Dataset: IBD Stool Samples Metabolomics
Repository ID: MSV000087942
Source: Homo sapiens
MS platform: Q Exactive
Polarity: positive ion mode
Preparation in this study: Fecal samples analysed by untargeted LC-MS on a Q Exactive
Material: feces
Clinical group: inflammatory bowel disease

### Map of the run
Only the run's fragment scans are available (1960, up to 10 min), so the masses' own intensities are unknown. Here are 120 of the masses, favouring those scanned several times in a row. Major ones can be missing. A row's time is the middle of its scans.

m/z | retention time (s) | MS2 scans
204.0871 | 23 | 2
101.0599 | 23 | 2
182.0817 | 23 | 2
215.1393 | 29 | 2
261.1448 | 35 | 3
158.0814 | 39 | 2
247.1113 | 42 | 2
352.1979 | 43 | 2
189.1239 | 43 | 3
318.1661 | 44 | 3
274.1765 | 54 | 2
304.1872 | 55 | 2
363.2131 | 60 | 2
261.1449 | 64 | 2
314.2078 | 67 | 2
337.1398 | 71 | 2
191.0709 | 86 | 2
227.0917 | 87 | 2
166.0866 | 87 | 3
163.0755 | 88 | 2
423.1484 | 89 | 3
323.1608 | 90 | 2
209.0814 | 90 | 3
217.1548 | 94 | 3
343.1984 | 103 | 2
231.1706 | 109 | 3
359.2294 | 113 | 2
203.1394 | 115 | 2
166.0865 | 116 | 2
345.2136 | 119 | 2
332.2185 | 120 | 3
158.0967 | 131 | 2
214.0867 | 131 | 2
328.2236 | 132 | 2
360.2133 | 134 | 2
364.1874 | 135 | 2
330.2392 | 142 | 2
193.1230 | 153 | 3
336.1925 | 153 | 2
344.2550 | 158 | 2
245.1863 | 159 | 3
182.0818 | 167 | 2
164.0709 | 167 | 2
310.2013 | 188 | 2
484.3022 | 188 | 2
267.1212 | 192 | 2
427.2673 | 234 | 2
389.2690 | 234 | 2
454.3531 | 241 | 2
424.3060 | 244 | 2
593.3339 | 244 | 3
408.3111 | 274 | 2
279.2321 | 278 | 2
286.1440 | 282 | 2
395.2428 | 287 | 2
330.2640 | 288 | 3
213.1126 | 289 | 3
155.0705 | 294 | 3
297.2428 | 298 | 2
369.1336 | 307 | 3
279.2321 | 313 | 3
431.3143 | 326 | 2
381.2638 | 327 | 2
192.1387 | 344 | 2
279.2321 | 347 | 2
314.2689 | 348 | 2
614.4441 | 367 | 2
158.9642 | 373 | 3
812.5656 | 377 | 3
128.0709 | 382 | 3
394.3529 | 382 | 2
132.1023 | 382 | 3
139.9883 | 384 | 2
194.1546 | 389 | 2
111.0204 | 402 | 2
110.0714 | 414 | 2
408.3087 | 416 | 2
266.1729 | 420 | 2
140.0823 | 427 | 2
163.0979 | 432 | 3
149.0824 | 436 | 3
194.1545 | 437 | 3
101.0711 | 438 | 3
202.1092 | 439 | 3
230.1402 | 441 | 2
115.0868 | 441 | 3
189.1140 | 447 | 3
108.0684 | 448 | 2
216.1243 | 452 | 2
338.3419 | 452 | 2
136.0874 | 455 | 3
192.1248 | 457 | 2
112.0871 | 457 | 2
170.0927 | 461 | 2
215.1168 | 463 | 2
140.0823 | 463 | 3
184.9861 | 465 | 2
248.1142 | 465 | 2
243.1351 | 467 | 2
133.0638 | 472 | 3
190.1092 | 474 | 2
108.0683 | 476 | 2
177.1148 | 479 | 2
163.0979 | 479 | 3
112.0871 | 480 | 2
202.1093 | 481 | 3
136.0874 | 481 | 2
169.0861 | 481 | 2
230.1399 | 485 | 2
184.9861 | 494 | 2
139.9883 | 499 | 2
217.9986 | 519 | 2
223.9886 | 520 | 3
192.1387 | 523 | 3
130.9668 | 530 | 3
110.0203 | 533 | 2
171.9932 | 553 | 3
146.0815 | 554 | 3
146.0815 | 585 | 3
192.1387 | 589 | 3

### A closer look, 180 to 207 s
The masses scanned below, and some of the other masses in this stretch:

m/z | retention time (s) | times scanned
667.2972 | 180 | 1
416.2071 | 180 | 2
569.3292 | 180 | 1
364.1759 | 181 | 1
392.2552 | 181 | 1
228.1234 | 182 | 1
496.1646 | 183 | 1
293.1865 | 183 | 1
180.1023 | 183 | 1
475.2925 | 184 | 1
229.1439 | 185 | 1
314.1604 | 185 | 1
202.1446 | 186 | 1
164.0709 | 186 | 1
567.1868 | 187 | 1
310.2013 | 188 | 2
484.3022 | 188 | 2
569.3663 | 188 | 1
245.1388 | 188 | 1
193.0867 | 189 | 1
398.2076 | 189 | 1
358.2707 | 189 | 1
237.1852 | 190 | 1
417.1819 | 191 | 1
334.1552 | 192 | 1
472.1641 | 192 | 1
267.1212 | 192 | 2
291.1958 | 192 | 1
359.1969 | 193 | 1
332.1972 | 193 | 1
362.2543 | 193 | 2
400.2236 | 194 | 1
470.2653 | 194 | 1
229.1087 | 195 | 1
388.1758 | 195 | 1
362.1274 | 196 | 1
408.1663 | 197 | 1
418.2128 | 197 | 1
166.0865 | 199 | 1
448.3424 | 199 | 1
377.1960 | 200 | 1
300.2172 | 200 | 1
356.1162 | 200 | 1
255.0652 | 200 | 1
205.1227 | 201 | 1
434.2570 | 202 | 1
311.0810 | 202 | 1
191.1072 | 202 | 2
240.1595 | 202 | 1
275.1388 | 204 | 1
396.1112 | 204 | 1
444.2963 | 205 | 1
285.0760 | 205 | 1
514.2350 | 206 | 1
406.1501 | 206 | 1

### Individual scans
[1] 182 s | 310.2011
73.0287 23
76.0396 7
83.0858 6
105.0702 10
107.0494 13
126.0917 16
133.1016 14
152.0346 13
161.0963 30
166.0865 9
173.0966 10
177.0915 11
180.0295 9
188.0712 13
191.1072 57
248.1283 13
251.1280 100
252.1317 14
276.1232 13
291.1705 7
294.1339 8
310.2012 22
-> Neutral losses: C3H9N to 251.1280. Ion formula probably C17H28NO4+. A better scan would help confirm this. (p = 0.79)

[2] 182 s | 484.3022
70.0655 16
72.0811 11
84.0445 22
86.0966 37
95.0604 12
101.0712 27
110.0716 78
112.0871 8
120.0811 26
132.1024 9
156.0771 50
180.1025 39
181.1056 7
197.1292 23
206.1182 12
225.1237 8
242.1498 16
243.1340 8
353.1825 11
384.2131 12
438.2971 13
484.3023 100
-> Neutral losses: CH2O2 to 438.2971. Ion formula probably C24H42N3O7+. (p = 0.80)

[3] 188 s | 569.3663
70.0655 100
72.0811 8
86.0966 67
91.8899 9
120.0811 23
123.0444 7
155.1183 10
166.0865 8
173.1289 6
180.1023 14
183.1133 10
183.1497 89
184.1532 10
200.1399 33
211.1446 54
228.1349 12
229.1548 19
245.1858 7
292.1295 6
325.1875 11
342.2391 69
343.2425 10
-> Ion C27H49N6O7+, likely [M+H]+ of C27H48N6O7; structure open. (p = 0.98)

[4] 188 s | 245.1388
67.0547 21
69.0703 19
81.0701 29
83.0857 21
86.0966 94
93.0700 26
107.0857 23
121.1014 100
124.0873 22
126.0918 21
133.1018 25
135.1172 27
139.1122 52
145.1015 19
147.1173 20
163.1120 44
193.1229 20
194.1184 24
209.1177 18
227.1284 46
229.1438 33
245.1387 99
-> Neutral losses: H2O to 227.1284, 2 H2O to 209.1177, C6H10O5 to 83.0857. Fragments with one fitting formula: 139.1122 C9H15O+, 135.1172 C10H15+, 121.1014 C9H13+, 86.0966 C5H12N+, 81.0701 C6H9+.

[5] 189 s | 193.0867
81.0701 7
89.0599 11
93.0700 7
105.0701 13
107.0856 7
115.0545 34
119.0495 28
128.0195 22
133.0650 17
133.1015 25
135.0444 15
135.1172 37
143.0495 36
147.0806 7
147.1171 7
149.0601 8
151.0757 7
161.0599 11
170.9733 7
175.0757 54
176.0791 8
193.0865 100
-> Neutral losses: H2O to 175.0757, CH4O to 161.0599, C2H2O to 151.0757, C2H4O2 to 133.0650. Tentatively Dehydrozingerone, COc1cc(C=CC(C)=O)ccc1O (C11H12O3, [M+H]+). (p = 0.69).
Structure candidates for C11H12O3 [M+H]+, most likely first: Dehydrozingerone, COc1cc(C=CC(C)=O)ccc1O 69%; 4-(3-hydroxy-4-methoxyphenyl)but-3-en-2-one, COc1ccc(C=CC(C)=O)cc1O 3%; none of these 28%

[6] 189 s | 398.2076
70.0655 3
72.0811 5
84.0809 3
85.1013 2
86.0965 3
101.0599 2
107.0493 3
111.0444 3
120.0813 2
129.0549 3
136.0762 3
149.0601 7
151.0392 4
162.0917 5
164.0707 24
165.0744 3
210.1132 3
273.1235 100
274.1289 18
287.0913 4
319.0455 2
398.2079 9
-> Ion C22H28N3O4+, likely [M+H]+ of C22H27N3O4; structure open. (p = 0.80)

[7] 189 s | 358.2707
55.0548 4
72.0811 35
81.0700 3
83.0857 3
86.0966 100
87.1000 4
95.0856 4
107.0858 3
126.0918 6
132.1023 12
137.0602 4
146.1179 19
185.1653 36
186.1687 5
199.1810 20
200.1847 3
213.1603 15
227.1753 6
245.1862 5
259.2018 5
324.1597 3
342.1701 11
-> Ion C18H36N3O4+, likely [M+H]+ of C18H35N3O4; structure open. (p = 0.94)

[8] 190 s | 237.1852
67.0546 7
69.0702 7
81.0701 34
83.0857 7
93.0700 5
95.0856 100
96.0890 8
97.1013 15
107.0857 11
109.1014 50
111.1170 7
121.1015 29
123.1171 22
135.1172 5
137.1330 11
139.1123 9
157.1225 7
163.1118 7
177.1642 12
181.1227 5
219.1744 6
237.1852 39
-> Ion C15H25O2+, likely [M+H]+ of C15H24O2; structure open. (p = 0.87)

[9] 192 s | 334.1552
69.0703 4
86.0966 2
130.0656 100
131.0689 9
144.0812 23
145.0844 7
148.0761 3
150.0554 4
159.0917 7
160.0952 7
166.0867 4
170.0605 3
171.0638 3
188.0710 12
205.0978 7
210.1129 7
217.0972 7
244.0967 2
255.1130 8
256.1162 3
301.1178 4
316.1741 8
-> [M+H]+ of C20H19N3O2; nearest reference O=C(O)C(Cc1c[nH]c2ccccc12)NCc1c[nH]c2ccccc12, or a close isomer.

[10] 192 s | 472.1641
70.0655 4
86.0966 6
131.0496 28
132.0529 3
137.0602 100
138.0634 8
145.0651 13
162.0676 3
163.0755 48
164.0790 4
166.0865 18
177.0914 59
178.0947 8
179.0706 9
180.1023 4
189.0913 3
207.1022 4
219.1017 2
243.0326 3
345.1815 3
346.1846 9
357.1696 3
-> Ion C21H30NO9S+, likely [M+NH4]+ of C21H26O9S; structure open. (p = 0.96).
Structure candidates for C21H26O9S [M+NH4]+, most likely first: COc1cc(CCC(=O)CC(O)CCc2ccc(OS(=O)(=O)O)c(OC)c2)ccc1O (in silico) 17%; none of these 83%

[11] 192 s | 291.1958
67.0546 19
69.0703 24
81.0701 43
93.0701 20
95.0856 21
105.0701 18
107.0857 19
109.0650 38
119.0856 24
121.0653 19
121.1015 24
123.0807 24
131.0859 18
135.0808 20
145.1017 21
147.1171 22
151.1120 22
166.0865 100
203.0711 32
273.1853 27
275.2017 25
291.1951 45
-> Neutral losses: H2O to 273.1853. Fragments with one fitting formula: 123.0807 C8H11O+, 121.1015 C9H13+, 119.0856 C9H11+, 109.0650 C7H9O+, 81.0701 C6H9+.

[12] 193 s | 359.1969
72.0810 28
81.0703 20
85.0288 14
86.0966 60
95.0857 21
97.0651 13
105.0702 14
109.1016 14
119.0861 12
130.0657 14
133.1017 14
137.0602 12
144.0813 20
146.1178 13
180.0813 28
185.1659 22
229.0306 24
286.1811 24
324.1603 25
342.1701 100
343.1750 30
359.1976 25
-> Ion formula C20H27N2O4+; adduct and structure open. (p = 1.00)

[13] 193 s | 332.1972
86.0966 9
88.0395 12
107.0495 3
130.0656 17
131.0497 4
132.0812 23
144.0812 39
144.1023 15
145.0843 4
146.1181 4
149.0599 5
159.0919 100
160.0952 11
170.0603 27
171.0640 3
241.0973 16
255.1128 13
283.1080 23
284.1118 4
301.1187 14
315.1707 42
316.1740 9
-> Ion formula C18H26N3O3+; adduct and structure open. (p = 0.94)

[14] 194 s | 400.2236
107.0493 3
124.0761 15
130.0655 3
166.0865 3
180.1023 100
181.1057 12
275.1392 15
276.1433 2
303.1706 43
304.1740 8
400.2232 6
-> Ion formula C22H30N3O4+; adduct and structure open. Another ion of the same compound would help confirm this. (p = 0.94)

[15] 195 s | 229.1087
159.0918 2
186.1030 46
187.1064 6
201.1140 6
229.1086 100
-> Ion C12H13N4O+, likely [M+H]+ of C12H12N4O; structure open. (p = 0.72).
Structure candidates for C12H12N4O [M+H]+, most likely first: CC1(C)CC2(C)OC(=N)C1(C#N)C2(C#N)C#N 39%; none of these 61%

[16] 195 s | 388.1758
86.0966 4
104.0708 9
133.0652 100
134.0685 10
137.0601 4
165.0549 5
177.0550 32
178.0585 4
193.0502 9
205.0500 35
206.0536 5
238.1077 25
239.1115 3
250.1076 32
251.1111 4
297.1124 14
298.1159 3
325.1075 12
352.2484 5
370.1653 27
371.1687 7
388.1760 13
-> Ion formula probably C21H26NO6+. (p = 0.79)

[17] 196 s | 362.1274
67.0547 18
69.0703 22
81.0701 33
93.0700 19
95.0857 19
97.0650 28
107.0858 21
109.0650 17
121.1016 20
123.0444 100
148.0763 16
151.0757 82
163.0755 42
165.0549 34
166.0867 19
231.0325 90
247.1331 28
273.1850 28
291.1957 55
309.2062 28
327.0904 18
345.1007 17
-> Neutral losses: NH3 to 345.1007, H2O + NH3 to 327.0904. Fragments with one fitting formula: 151.0757 C9H11O2+, 123.0444 C7H7O2+, 97.0650 C6H9O+, 81.0701 C6H9+, 69.0703 C5H9+. Candidate ion formulas, none certain: C15H24NO7S+, score 0.35; C18H21ClN3O3+, score 0.09.

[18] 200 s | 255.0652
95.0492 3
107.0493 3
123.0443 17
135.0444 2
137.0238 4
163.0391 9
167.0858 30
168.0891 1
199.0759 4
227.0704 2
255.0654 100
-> Ion formula C15H11O4+; adduct and structure open. (p = 1.00)

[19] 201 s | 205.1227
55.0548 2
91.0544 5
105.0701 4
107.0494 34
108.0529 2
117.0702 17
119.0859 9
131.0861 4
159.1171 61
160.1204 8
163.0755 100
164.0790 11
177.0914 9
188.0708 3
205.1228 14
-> Ion formula C13H17O2+; adduct and structure open. (p = 1.00)

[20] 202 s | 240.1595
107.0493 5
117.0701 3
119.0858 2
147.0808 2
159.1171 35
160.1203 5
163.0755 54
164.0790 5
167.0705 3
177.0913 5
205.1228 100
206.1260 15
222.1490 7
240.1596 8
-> Neutral losses: H2O + NH3 to 205.1228. Likely 2-Hydroxyibuprofen, CC(C(=O)O)c1ccc(CC(C)(C)O)cc1 (C13H18O3, [M+NH4]+). (p = 0.82).
Structure candidates for C13H18O3 [M+NH4]+, most likely first: 2-Hydroxyibuprofen, CC(C(=O)O)c1ccc(CC(C)(C)O)cc1 82%; none of these 18%

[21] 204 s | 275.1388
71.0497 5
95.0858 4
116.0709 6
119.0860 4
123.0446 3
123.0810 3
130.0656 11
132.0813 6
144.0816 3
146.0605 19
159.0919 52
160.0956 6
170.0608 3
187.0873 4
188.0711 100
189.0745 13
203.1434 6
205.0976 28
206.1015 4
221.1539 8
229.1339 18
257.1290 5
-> Ion C15H19N2O3+, likely [M+H]+ of C15H18N2O3; structure open. (p = 0.97).
Structure candidates for C15H18N2O3 [M+H]+, most likely first: 3-(1H-indol-3-yl)-2-(2-methylpropanamido)propanoic acid, CC(C)C(=O)NC(Cc1c[nH]c2ccccc12)C(=O)O 7%; C4:0 N-Acyl Tryptophan, CCCC(=O)NC(Cc1c[nH]c2ccccc12)C(=O)O (in silico) 5%; none of these 88%

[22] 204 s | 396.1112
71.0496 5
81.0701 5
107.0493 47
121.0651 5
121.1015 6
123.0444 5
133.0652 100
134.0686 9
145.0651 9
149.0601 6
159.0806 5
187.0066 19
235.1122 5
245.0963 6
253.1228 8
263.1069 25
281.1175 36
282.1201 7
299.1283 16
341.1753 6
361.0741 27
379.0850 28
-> Neutral losses: NH3 to 379.0850, H2O + NH3 to 361.0741. Tentatively Enterolactone 3''-sulfate, O=C1OCC(Cc2cccc(OS(=O)(=O)O)c2)C1Cc1cccc(O)c1 or a related isomer (C18H18O7S, [M+NH4]+). (p = 0.52)

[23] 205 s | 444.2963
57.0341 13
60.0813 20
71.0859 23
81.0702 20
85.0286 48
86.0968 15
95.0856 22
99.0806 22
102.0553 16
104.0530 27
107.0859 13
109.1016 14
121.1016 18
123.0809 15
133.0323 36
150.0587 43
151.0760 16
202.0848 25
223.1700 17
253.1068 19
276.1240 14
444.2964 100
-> Fragments with one fitting formula: 99.0806 C6H11O+, 95.0856 C7H11+, 85.0286 C4H5O2+, 81.0702 C6H9+, 71.0859 C5H11+. Candidate ion formulas, none certain: C24H46NO2S2+, score 0.22.

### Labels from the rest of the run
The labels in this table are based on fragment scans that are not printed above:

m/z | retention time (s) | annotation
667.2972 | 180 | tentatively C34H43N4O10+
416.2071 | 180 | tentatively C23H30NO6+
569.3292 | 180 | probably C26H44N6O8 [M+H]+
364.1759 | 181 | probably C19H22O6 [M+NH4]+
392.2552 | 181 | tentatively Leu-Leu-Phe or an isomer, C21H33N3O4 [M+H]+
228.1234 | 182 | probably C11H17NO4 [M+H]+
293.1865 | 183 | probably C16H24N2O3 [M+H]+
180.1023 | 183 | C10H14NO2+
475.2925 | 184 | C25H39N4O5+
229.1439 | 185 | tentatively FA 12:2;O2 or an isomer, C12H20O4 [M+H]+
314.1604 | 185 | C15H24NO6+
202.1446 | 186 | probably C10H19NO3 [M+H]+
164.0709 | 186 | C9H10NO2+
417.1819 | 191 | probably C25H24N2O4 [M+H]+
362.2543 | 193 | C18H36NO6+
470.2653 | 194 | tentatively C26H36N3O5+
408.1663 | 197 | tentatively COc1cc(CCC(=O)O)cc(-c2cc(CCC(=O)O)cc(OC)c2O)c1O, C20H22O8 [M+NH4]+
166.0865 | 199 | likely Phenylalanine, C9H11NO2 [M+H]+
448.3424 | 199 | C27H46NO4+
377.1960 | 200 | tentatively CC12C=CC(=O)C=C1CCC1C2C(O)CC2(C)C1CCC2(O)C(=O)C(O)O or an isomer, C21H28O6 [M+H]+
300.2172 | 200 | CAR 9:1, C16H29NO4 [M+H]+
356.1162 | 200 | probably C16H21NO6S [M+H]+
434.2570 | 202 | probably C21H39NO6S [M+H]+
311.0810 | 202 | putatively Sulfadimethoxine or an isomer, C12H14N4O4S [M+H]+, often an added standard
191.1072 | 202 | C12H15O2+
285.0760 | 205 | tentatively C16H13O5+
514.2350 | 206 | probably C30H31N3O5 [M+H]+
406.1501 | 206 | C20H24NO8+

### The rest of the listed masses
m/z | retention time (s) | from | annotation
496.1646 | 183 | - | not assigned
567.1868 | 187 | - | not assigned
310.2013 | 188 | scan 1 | tentatively C17H28NO4+
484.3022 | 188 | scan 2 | tentatively C24H42N3O7+
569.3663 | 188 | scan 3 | probably C27H48N6O7 [M+H]+
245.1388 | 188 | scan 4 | not assigned
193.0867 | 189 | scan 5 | tentatively Dehydrozingerone, C11H12O3 [M+H]+
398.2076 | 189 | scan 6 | probably C22H27N3O4 [M+H]+
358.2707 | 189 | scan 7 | probably C18H35N3O4 [M+H]+
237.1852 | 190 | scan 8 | probably C15H24O2 [M+H]+
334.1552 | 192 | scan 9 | tentatively O=C(O)C(Cc1c[nH]c2ccccc12)NCc1c[nH]c2ccccc12 or an isomer, C20H19N3O2 [M+H]+
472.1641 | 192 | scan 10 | probably C21H26O9S [M+NH4]+
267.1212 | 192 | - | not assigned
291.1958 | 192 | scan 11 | not assigned
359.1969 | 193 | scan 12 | C20H27N2O4+
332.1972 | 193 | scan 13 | C18H26N3O3+
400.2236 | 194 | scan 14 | probably C22H30N3O4+
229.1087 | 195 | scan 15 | probably C12H12N4O [M+H]+
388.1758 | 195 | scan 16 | tentatively C21H26NO6+
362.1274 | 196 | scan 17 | not assigned
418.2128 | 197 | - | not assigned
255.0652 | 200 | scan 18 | C15H11O4+
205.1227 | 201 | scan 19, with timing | probably [M+H-H2O]+ of the molecule that gives 240.1595 (likely 2-Hydroxyibuprofen)
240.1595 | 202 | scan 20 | likely 2-Hydroxyibuprofen, C13H18O3 [M+NH4]+
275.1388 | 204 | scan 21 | probably C15H18N2O3 [M+H]+
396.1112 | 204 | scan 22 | tentatively Enterolactone 3''-sulfate or an isomer, C18H18O7S [M+NH4]+
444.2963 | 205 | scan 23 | not assigned

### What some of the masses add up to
- At 202 s, 2 masses probably come from one molecule, likely 2-Hydroxyibuprofen (C13H18O3): 240.1595 [M+NH4]+ and 205.1227 [M+H-H2O]+.